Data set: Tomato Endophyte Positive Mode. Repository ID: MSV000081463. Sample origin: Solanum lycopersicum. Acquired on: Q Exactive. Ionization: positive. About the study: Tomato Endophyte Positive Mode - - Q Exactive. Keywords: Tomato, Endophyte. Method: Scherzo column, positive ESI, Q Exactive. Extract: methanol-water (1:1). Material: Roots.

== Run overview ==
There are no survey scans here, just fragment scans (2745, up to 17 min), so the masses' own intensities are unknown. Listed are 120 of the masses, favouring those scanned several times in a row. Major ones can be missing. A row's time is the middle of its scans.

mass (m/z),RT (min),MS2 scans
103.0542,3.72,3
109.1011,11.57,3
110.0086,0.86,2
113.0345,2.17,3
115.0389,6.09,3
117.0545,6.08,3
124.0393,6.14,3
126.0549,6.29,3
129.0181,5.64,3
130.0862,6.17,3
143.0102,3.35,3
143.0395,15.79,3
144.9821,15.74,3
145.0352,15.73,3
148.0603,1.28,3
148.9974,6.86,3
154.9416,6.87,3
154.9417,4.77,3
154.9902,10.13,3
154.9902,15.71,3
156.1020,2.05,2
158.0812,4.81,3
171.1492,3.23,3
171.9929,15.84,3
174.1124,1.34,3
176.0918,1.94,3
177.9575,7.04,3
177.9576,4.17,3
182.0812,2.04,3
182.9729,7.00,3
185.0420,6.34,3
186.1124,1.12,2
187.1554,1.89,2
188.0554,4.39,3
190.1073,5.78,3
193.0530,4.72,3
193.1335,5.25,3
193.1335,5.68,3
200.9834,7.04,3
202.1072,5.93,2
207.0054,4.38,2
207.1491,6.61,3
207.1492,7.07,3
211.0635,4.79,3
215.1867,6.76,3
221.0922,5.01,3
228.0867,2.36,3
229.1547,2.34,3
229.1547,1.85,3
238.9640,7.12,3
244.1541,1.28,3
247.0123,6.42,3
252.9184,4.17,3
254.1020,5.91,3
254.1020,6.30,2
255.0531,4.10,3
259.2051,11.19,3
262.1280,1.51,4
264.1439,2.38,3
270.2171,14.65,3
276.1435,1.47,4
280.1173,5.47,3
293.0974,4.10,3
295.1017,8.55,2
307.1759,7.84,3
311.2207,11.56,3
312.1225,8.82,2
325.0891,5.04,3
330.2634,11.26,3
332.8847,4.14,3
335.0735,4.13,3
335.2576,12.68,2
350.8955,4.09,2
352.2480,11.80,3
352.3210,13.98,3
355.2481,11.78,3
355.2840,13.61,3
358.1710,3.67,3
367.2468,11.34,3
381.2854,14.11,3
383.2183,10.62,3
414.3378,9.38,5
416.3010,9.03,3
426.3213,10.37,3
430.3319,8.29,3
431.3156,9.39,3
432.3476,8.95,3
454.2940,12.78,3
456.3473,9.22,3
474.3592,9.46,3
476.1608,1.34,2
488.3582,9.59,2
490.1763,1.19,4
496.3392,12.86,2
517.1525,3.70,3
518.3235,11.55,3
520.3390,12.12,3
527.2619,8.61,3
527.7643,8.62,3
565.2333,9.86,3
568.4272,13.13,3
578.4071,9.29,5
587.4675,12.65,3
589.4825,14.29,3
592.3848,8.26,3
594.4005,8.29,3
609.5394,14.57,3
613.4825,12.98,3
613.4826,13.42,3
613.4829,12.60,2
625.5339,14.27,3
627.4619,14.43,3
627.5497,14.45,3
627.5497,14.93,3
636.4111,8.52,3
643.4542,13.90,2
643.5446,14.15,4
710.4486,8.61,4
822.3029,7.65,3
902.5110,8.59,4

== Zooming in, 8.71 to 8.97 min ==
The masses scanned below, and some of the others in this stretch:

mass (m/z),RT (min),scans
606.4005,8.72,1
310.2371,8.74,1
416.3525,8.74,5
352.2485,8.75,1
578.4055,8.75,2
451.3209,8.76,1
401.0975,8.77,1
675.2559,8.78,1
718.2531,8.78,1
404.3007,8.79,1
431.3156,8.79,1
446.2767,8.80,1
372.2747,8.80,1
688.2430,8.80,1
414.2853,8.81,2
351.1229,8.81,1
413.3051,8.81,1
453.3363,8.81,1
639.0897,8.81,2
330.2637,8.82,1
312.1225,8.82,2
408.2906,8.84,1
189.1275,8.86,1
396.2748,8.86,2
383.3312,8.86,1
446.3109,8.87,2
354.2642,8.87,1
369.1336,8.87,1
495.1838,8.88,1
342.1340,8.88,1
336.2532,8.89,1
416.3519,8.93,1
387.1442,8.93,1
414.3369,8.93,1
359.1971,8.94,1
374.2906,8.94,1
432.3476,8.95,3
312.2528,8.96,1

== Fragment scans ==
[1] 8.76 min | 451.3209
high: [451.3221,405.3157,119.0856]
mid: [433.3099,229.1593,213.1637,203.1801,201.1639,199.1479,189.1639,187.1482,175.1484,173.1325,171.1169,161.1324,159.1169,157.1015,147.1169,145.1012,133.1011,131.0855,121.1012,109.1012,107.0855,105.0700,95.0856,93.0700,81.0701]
The ion is C30H43O3+.
Fragment ions:
  81.0701: C6H9+
  93.0700: C7H9+
  95.0856: C7H11+
  105.0700: C8H9+
  107.0855: C8H11+
  109.1012: C8H13+
  119.0856: C9H11+
  121.1012: C9H13+
  131.0855: C10H11+
  133.1011: C10H13+
  145.1012: C11H13+
  147.1169: C11H15+
  157.1015: C12H13+
  159.1169: C12H15+
  161.1324: C12H17+
  171.1169: C13H15+
  173.1325: C13H17+
  175.1484: C13H19+
  187.1482: C14H19+
  189.1639: C14H21+
  199.1479: C15H19+
  201.1639: C15H21+
  203.1801: C15H23+
  213.1637: C16H21+
  229.1593: C16H21O+
  405.3157: C29H41O+
  433.3099: C30H41O2+
  451.3221: C30H43O3+ precursor

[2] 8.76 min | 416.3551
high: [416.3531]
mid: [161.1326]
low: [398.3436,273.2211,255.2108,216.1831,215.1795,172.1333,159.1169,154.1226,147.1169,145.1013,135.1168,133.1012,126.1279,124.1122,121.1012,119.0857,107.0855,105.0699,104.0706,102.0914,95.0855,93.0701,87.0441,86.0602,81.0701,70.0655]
Likely Tomatidine, CC1CCC2(NC1)OC1CC3C4CCC5CC(O)CCC5(C)C4CCC3(C)C1C2C (C27H45NO2, [M+H]+). Class: Steroids and steroid derivatives.
Fragment ions:
  70.0655: C4H8N+
  81.0701: C6H9+
  86.0602: C4H8NO+
  87.0441: C4H7O2+
  93.0701: C7H9+
  95.0855: C7H11+
  102.0914: C5H12NO+
  104.0706: C4H10NO2+
  105.0699: C8H9+
  107.0855: C8H11+
  119.0857: C9H11+
  121.1012: C9H13+
  124.1122: C8H14N+
  126.1279: C8H16N+
  133.1012: C10H13+
  135.1168: C10H15+
  145.1013: C11H13+
  147.1169: C11H15+
  154.1226: C9H16NO+
  159.1169: C12H15+
  161.1326: C12H17+
  172.1333: C9H18NO2+
  215.1795: C16H23+
  255.2108: C19H27+
  273.2211: C19H29O+
  398.3436: C27H44NO+
  416.3531: C27H46NO2+ precursor
Candidates for C27H45NO2 [M+H]+, with the chance of each:
  Tomatidine, CC1CCC2(NC1)OC1CC3C4CCC5CC(O)CCC5(C)C4CCC3(C)C1C2C: 0.86
  none of these: 0.14

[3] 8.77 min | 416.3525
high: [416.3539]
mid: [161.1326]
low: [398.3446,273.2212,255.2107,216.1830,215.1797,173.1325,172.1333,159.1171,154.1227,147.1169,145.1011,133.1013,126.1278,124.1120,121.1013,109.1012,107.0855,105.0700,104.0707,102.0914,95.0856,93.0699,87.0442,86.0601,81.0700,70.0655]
Likely Tomatidine, CC1CCC2(NC1)OC1CC3C4CCC5CC(O)CCC5(C)C4CCC3(C)C1C2C (C27H45NO2, [M+H]+).
Fragment ions:
  70.0655: C4H8N+
  81.0700: C6H9+
  86.0601: C4H8NO+
  87.0442: C4H7O2+
  93.0699: C7H9+
  95.0856: C7H11+
  102.0914: C5H12NO+
  104.0707: C4H10NO2+
  105.0700: C8H9+
  107.0855: C8H11+
  109.1012: C8H13+
  121.1013: C9H13+
  124.1120: C8H14N+
  126.1278: C8H16N+
  133.1013: C10H13+
  145.1011: C11H13+
  147.1169: C11H15+
  154.1227: C9H16NO+
  159.1171: C12H15+
  161.1326: C12H17+
  172.1333: C9H18NO2+
  173.1325: C13H17+
  215.1797: C16H23+
  255.2107: C19H27+
  273.2212: C19H29O+
  416.3539: C27H46NO2+ precursor
Candidates for C27H45NO2 [M+H]+, with the chance of each:
  Tomatidine, CC1CCC2(NC1)OC1CC3C4CCC5CC(O)CCC5(C)C4CCC3(C)C1C2C: 0.86
  none of these: 0.14

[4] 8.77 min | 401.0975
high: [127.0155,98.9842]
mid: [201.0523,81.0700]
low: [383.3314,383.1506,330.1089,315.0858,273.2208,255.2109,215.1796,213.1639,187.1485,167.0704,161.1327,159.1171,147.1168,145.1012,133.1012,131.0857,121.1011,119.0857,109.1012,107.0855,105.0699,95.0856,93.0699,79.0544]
Tentative composition C10H27O12P2+. This scan alone may not settle the call.
Fragment ions:
  79.0544: C6H7+
  81.0700: C6H9+
  93.0699: C7H9+
  95.0856: C7H11+
  98.9842: H4O4P+
  105.0699: C8H9+
  107.0855: C8H11+
  109.1012: C8H13+
  119.0857: C9H11+
  121.1011: C9H13+
  127.0155: C2H8O4P+
  131.0857: C10H11+
  133.1012: C10H13+
  167.0704: C9H11O3+
  201.0523: C5H14O6P+
Candidates for C5H13O6P [2M+H]+, with the chance of each:
  2,3-dihydroxypropyl ethyl hydrogen phosphate, CCOP(=O)(O)OCC(O)CO: 0.26
  1,3-dihydroxypropan-2-yl ethyl hydrogen phosphate, CCOP(=O)(O)OC(CO)CO: 0.14
  none of these: 0.60

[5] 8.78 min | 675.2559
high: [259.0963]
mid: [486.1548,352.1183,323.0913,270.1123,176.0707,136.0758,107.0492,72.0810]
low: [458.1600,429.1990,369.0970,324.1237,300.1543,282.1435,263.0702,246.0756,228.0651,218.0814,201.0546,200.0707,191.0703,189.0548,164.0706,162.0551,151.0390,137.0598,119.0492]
Tentative composition C36H39N2O11+. Another ion of the same compound would help confirm this.
Fragment ions:
  72.0810: C4H10N+
  107.0492: C7H7O+
  119.0492: C8H7O+
  136.0758: C8H10NO+
  137.0598: C8H9O2+
  151.0390: C8H7O3+
  162.0551: C9H8NO2+
  164.0706: C9H10NO2+
  176.0707: C10H10NO2+
  189.0548: C11H9O3+
  191.0703: C11H11O3+
  200.0707: C12H10NO2+
  201.0546: C12H9O3+
  218.0814: C12H12NO3+
  228.0651: C13H10NO3+
  246.0756: C13H12NO4+
  259.0963: C15H15O4+
  263.0702: C17H11O3+
  270.1123: C16H16NO3+
  323.0913: C19H15O5+
  324.1237: C19H18NO4+
  352.1183: C20H18NO5+
  369.0970: C20H17O7+
  458.1600: C27H24NO6+
  486.1548: C28H24NO7+

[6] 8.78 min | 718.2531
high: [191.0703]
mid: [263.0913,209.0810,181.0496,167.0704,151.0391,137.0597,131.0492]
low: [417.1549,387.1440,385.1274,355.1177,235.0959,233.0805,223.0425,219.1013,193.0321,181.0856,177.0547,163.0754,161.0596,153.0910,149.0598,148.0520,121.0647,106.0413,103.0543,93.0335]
By mass alone: 103.0543 C8H7+. Formula candidates: C31H44NO18+, score 0.46. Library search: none.

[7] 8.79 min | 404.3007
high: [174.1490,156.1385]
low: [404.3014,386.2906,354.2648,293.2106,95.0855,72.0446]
Tentative composition C21H42NO6+. Another ion of the same compound would help confirm this.
Fragment ions:
  72.0446: C3H6NO+
  95.0855: C7H11+
  156.1385: C9H18NO+
  174.1490: C9H20NO2+
  293.2106: C18H29O3+
  386.2906: C21H40NO5+
  404.3014: C21H42NO6+ precursor

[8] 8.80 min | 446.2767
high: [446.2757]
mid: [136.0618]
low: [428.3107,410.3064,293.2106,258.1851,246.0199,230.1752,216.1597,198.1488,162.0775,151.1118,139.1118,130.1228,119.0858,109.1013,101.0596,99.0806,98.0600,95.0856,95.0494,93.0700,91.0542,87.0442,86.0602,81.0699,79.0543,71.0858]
By mass alone: 151.1118 C10H15O+, 139.1118 C9H15O+, 130.1228 C7H16NO+, 109.1013 C8H13+, 98.0600 C5H8NO+, 95.0856 C7H11+, 93.0700 C7H9+, 87.0442 C4H7O2+, 86.0602 C4H8NO+, 81.0699 C6H9+, 71.0858 C5H11+. No confident formula. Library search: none.

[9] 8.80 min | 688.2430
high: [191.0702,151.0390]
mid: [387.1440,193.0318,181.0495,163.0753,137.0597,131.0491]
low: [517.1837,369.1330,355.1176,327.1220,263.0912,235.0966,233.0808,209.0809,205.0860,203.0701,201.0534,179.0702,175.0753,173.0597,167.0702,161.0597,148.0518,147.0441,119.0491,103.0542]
Tentative composition C34H42NO12S+.
Fragment ions:
  103.0542: C8H7+
  119.0491: C8H7O+
  131.0491: C9H7O+
  137.0597: C8H9O2+
  147.0441: C9H7O2+
  151.0390: C8H7O3+
  163.0753: C10H11O2+
  167.0702: C9H11O3+
  175.0753: C11H11O2+
  181.0495: C9H9O4+
  191.0702: C11H11O3+
  193.0318: C10H9O2S+
  209.0809: C11H13O4+
  263.0912: C14H15O5+
  355.1176: C20H19O6+
  387.1440: C21H23O7+

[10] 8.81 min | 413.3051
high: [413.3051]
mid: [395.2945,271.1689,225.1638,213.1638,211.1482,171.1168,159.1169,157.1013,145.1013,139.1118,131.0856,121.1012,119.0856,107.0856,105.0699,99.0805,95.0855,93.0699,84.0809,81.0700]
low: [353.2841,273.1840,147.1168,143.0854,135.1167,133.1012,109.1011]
Neutral losses: H2O to 395.2945, C2H4O2 to 353.2841. By mass alone: 171.1168 C13H15+, 159.1169 C12H15+, 157.1013 C12H13+, 147.1168 C11H15+, 145.1013 C11H13+, 143.0854 C11H11+, 139.1118 C9H15O+, 135.1167 C10H15+, 133.1012 C10H13+, 131.0856 C10H11+, 121.1012 C9H13+, 119.0856 C9H11+, 109.1011 C8H13+, 107.0856 C8H11+, 105.0699 C8H9+, 99.0805 C6H11O+, 95.0855 C7H11+, 93.0699 C7H9+, 84.0809 C5H10N+, 81.0700 C6H9+. Possible markers: 84.0809 (lysine or pipecolate immonium). No confident formula. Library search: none.

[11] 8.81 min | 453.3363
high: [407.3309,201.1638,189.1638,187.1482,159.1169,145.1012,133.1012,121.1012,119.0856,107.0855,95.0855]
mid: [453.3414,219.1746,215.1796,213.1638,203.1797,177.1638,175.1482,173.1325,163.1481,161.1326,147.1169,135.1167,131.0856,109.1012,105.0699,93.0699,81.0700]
The ion is C30H45O3+. Class: Prenol lipids. This scan alone may not settle the call.
Fragment ions:
  81.0700: C6H9+
  93.0699: C7H9+
  95.0855: C7H11+
  105.0699: C8H9+
  107.0855: C8H11+
  109.1012: C8H13+
  119.0856: C9H11+
  121.1012: C9H13+
  131.0856: C10H11+
  133.1012: C10H13+
  135.1167: C10H15+
  145.1012: C11H13+
  147.1169: C11H15+
  159.1169: C12H15+
  161.1326: C12H17+
  163.1481: C12H19+
  173.1325: C13H17+
  175.1482: C13H19+
  177.1638: C13H21+
  187.1482: C14H19+
  189.1638: C14H21+
  201.1638: C15H21+
  203.1797: C15H23+
  213.1638: C16H21+
  215.1796: C16H23+
  219.1746: C15H23O+
  407.3309: C29H43O+
  453.3414: C30H45O3+ precursor

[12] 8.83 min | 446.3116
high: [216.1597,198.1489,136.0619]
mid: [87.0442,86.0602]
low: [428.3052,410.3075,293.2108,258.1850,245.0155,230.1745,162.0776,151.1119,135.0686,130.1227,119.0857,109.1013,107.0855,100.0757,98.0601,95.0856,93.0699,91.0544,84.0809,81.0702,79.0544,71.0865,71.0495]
Tentative composition C23H44NO7+.
Fragment ions:
  71.0865: C5H11+
  81.0702: C6H9+
  86.0602: C4H8NO+
  87.0442: C4H7O2+
  93.0699: C7H9+
  95.0856: C7H11+
  98.0601: C5H8NO+
  109.1013: C8H13+
  130.1227: C7H16NO+
  151.1119: C10H15O+
  198.1489: C11H20NO2+
  216.1597: C11H22NO3+

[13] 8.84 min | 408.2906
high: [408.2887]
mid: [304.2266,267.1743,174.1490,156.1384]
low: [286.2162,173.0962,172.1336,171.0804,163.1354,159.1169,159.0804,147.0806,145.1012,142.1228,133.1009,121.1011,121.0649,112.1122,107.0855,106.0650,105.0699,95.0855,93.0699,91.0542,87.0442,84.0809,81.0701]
Ion C27H38NO2+, likely [M+H]+ of C27H37NO2; structure open. This scan alone may not settle the call.
Fragment ions:
  81.0701: C6H9+
  84.0809: C5H10N+
  87.0442: C4H7O2+
  91.0542: C7H7+
  93.0699: C7H9+
  95.0855: C7H11+
  105.0699: C8H9+
  106.0650: C7H8N+
  107.0855: C8H11+
  112.1122: C7H14N+
  121.0649: C8H9O+
  121.1011: C9H13+
  133.1009: C10H13+
  142.1228: C8H16NO+
  145.1012: C11H13+
  147.0806: C10H11O+
  156.1384: C9H18NO+
  159.0804: C11H11O+
  159.1169: C12H15+
  171.0804: C12H11O+
  172.1336: C9H18NO2+
  173.0962: C12H13O+
  174.1490: C9H20NO2+
  267.1743: C19H23O+
  286.2162: C19H28NO+
  304.2266: C19H30NO2+
  408.2887: C27H38NO2+ precursor

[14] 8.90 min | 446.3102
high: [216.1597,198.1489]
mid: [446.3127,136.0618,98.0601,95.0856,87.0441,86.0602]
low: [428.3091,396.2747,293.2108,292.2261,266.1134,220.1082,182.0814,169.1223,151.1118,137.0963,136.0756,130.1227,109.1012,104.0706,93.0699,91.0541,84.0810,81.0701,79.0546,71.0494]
Tentative composition C23H44NO7+.
Fragment ions:
  81.0701: C6H9+
  84.0810: C5H10N+
  86.0602: C4H8NO+
  87.0441: C4H7O2+
  91.0541: C7H7+
  93.0699: C7H9+
  95.0856: C7H11+
  98.0601: C5H8NO+
  104.0706: C4H10NO2+
  109.1012: C8H13+
  130.1227: C7H16NO+
  151.1118: C10H15O+
  169.1223: C10H17O2+
  182.0814: C9H12NO3+
  198.1489: C11H20NO2+
  216.1597: C11H22NO3+
  396.2747: C22H38NO5+
  446.3127: C23H44NO7+ precursor

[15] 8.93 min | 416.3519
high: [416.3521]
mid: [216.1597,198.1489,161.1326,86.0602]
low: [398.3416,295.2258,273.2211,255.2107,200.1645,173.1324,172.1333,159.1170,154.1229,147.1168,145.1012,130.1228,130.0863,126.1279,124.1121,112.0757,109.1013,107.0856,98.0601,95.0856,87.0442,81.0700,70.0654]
The ion is C27H46NO2+. Class: Steroids and steroid derivatives.
Fragment ions:
  70.0654: C4H8N+
  81.0700: C6H9+
  86.0602: C4H8NO+
  87.0442: C4H7O2+
  95.0856: C7H11+
  98.0601: C5H8NO+
  107.0856: C8H11+
  109.1013: C8H13+
  112.0757: C6H10NO+
  124.1121: C8H14N+
  126.1279: C8H16N+
  130.0863: C6H12NO2+
  130.1228: C7H16NO+
  145.1012: C11H13+
  147.1168: C11H15+
  154.1229: C9H16NO+
  159.1170: C12H15+
  161.1326: C12H17+
  172.1333: C9H18NO2+
  173.1324: C13H17+
  198.1489: C11H20NO2+
  200.1645: C11H22NO2+
  255.2107: C19H27+
  273.2211: C19H29O+
  398.3416: C27H44NO+
  416.3521: C27H46NO2+ precursor

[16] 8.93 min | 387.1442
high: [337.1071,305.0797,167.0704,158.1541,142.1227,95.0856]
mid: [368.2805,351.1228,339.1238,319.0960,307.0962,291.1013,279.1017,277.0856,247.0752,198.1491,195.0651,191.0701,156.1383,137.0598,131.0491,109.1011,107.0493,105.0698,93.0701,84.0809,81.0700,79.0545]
Neutral losses: 2 H2O to 351.1228. By mass alone: 158.1541 C9H20NO+, 156.1383 C9H18NO+, 142.1227 C8H16NO+, 109.1011 C8H13+, 107.0493 C7H7O+, 105.0698 C8H9+, 95.0856 C7H11+, 93.0701 C7H9+, 84.0809 C5H10N+, 81.0700 C6H9+, 79.0545 C6H7+. Possible markers: 84.0809 (lysine or pipecolate immonium). Formula candidates: C22H19N4O3+, score 0.23. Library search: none.

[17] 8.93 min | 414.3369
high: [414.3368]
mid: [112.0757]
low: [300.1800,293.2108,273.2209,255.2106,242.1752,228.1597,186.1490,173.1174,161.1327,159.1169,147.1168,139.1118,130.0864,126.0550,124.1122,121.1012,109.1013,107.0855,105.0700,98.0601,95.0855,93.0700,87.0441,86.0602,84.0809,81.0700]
Ion C27H44NO2+, likely [M+H]+ of C27H43NO2; structure open. Class: Steroids and steroid derivatives.
Fragment ions:
  81.0700: C6H9+
  84.0809: C5H10N+
  86.0602: C4H8NO+
  87.0441: C4H7O2+
  93.0700: C7H9+
  95.0855: C7H11+
  98.0601: C5H8NO+
  105.0700: C8H9+
  107.0855: C8H11+
  109.1013: C8H13+
  112.0757: C6H10NO+
  121.1012: C9H13+
  124.1122: C8H14N+
  126.0550: C6H8NO2+
  130.0864: C6H12NO2+
  139.1118: C9H15O+
  147.1168: C11H15+
  159.1169: C12H15+
  161.1327: C12H17+
  186.1490: C10H20NO2+
  255.2106: C19H27+
  273.2209: C19H29O+
  414.3368: C27H44NO2+ precursor
Candidates for C27H43NO2 [M+H]+, with the chance of each:
  CC1C=CC2(NC1)OC1CC3C4CCC5CC(O)CCC5(C)C4CCC3(C)C1C2C (in silico): 0.09
  CC1CNC2=C(C1)OC1CC3C4CCC5CC(O)CCC5(C)C4CCC3(C)C1C2C: 0.04
  none of these: 0.87

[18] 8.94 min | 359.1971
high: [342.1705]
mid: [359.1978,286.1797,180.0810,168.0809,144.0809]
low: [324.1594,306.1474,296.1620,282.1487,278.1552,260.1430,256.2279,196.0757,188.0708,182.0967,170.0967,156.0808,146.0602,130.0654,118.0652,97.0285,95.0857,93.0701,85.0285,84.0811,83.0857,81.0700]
Tentative composition C20H27N2O4+.
Fragment ions:
  81.0700: C6H9+
  83.0857: C6H11+
  84.0811: C5H10N+
  85.0285: C4H5O2+
  93.0701: C7H9+
  95.0857: C7H11+
  97.0285: C5H5O2+
  118.0652: C8H8N+
  130.0654: C9H8N+
  144.0809: C10H10N+
  146.0602: C9H8NO+
  156.0808: C11H10N+
  168.0809: C12H10N+
  170.0967: C12H12N+
  180.0810: C13H10N+
  182.0967: C13H12N+
  188.0708: C11H10NO2+
  196.0757: C13H10NO+
  260.1430: C19H18N+
  278.1552: C19H20NO+
  282.1487: C18H20NO2+
  286.1797: C18H24NO2+
  306.1474: C20H20NO2+
  324.1594: C20H22NO3+
  342.1705: C20H24NO4+
  359.1978: C20H27N2O4+ precursor

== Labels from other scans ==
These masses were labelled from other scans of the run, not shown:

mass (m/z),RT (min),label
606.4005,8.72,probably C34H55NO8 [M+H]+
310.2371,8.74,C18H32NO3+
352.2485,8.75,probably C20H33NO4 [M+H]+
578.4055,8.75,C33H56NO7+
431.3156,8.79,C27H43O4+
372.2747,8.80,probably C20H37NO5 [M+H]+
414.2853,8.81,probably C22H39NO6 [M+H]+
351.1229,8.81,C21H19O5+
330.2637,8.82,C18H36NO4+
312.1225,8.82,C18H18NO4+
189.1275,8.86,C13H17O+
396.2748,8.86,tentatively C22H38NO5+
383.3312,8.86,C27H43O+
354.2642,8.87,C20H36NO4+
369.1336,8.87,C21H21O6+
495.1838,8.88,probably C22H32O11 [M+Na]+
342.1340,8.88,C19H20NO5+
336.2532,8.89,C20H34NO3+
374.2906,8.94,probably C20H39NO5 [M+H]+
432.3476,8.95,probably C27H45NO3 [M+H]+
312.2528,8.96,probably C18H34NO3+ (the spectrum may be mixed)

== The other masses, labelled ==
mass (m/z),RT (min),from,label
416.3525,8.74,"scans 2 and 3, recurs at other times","likely Tomatidine, C27H45NO2 [M+H]+ (perhaps background, or a peak's tail)"
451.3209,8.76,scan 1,C30H43O3+
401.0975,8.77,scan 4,tentatively C10H27O12P2+
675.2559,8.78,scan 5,tentatively C36H39N2O11+
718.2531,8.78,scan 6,unassigned
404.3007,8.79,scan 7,tentatively C21H42NO6+
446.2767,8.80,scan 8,unassigned
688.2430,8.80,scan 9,tentatively C34H42NO12S+
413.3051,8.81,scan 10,unassigned
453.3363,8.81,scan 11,probably C30H45O3+
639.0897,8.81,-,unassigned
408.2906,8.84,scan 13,probably C27H37NO2 [M+H]+
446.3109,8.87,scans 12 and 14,tentatively C23H44NO7+
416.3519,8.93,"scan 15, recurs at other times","C27H46NO2+ (perhaps background, or a peak's tail)"
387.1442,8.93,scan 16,unassigned
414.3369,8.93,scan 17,probably C27H43NO2 [M+H]+
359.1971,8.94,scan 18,tentatively C20H27N2O4+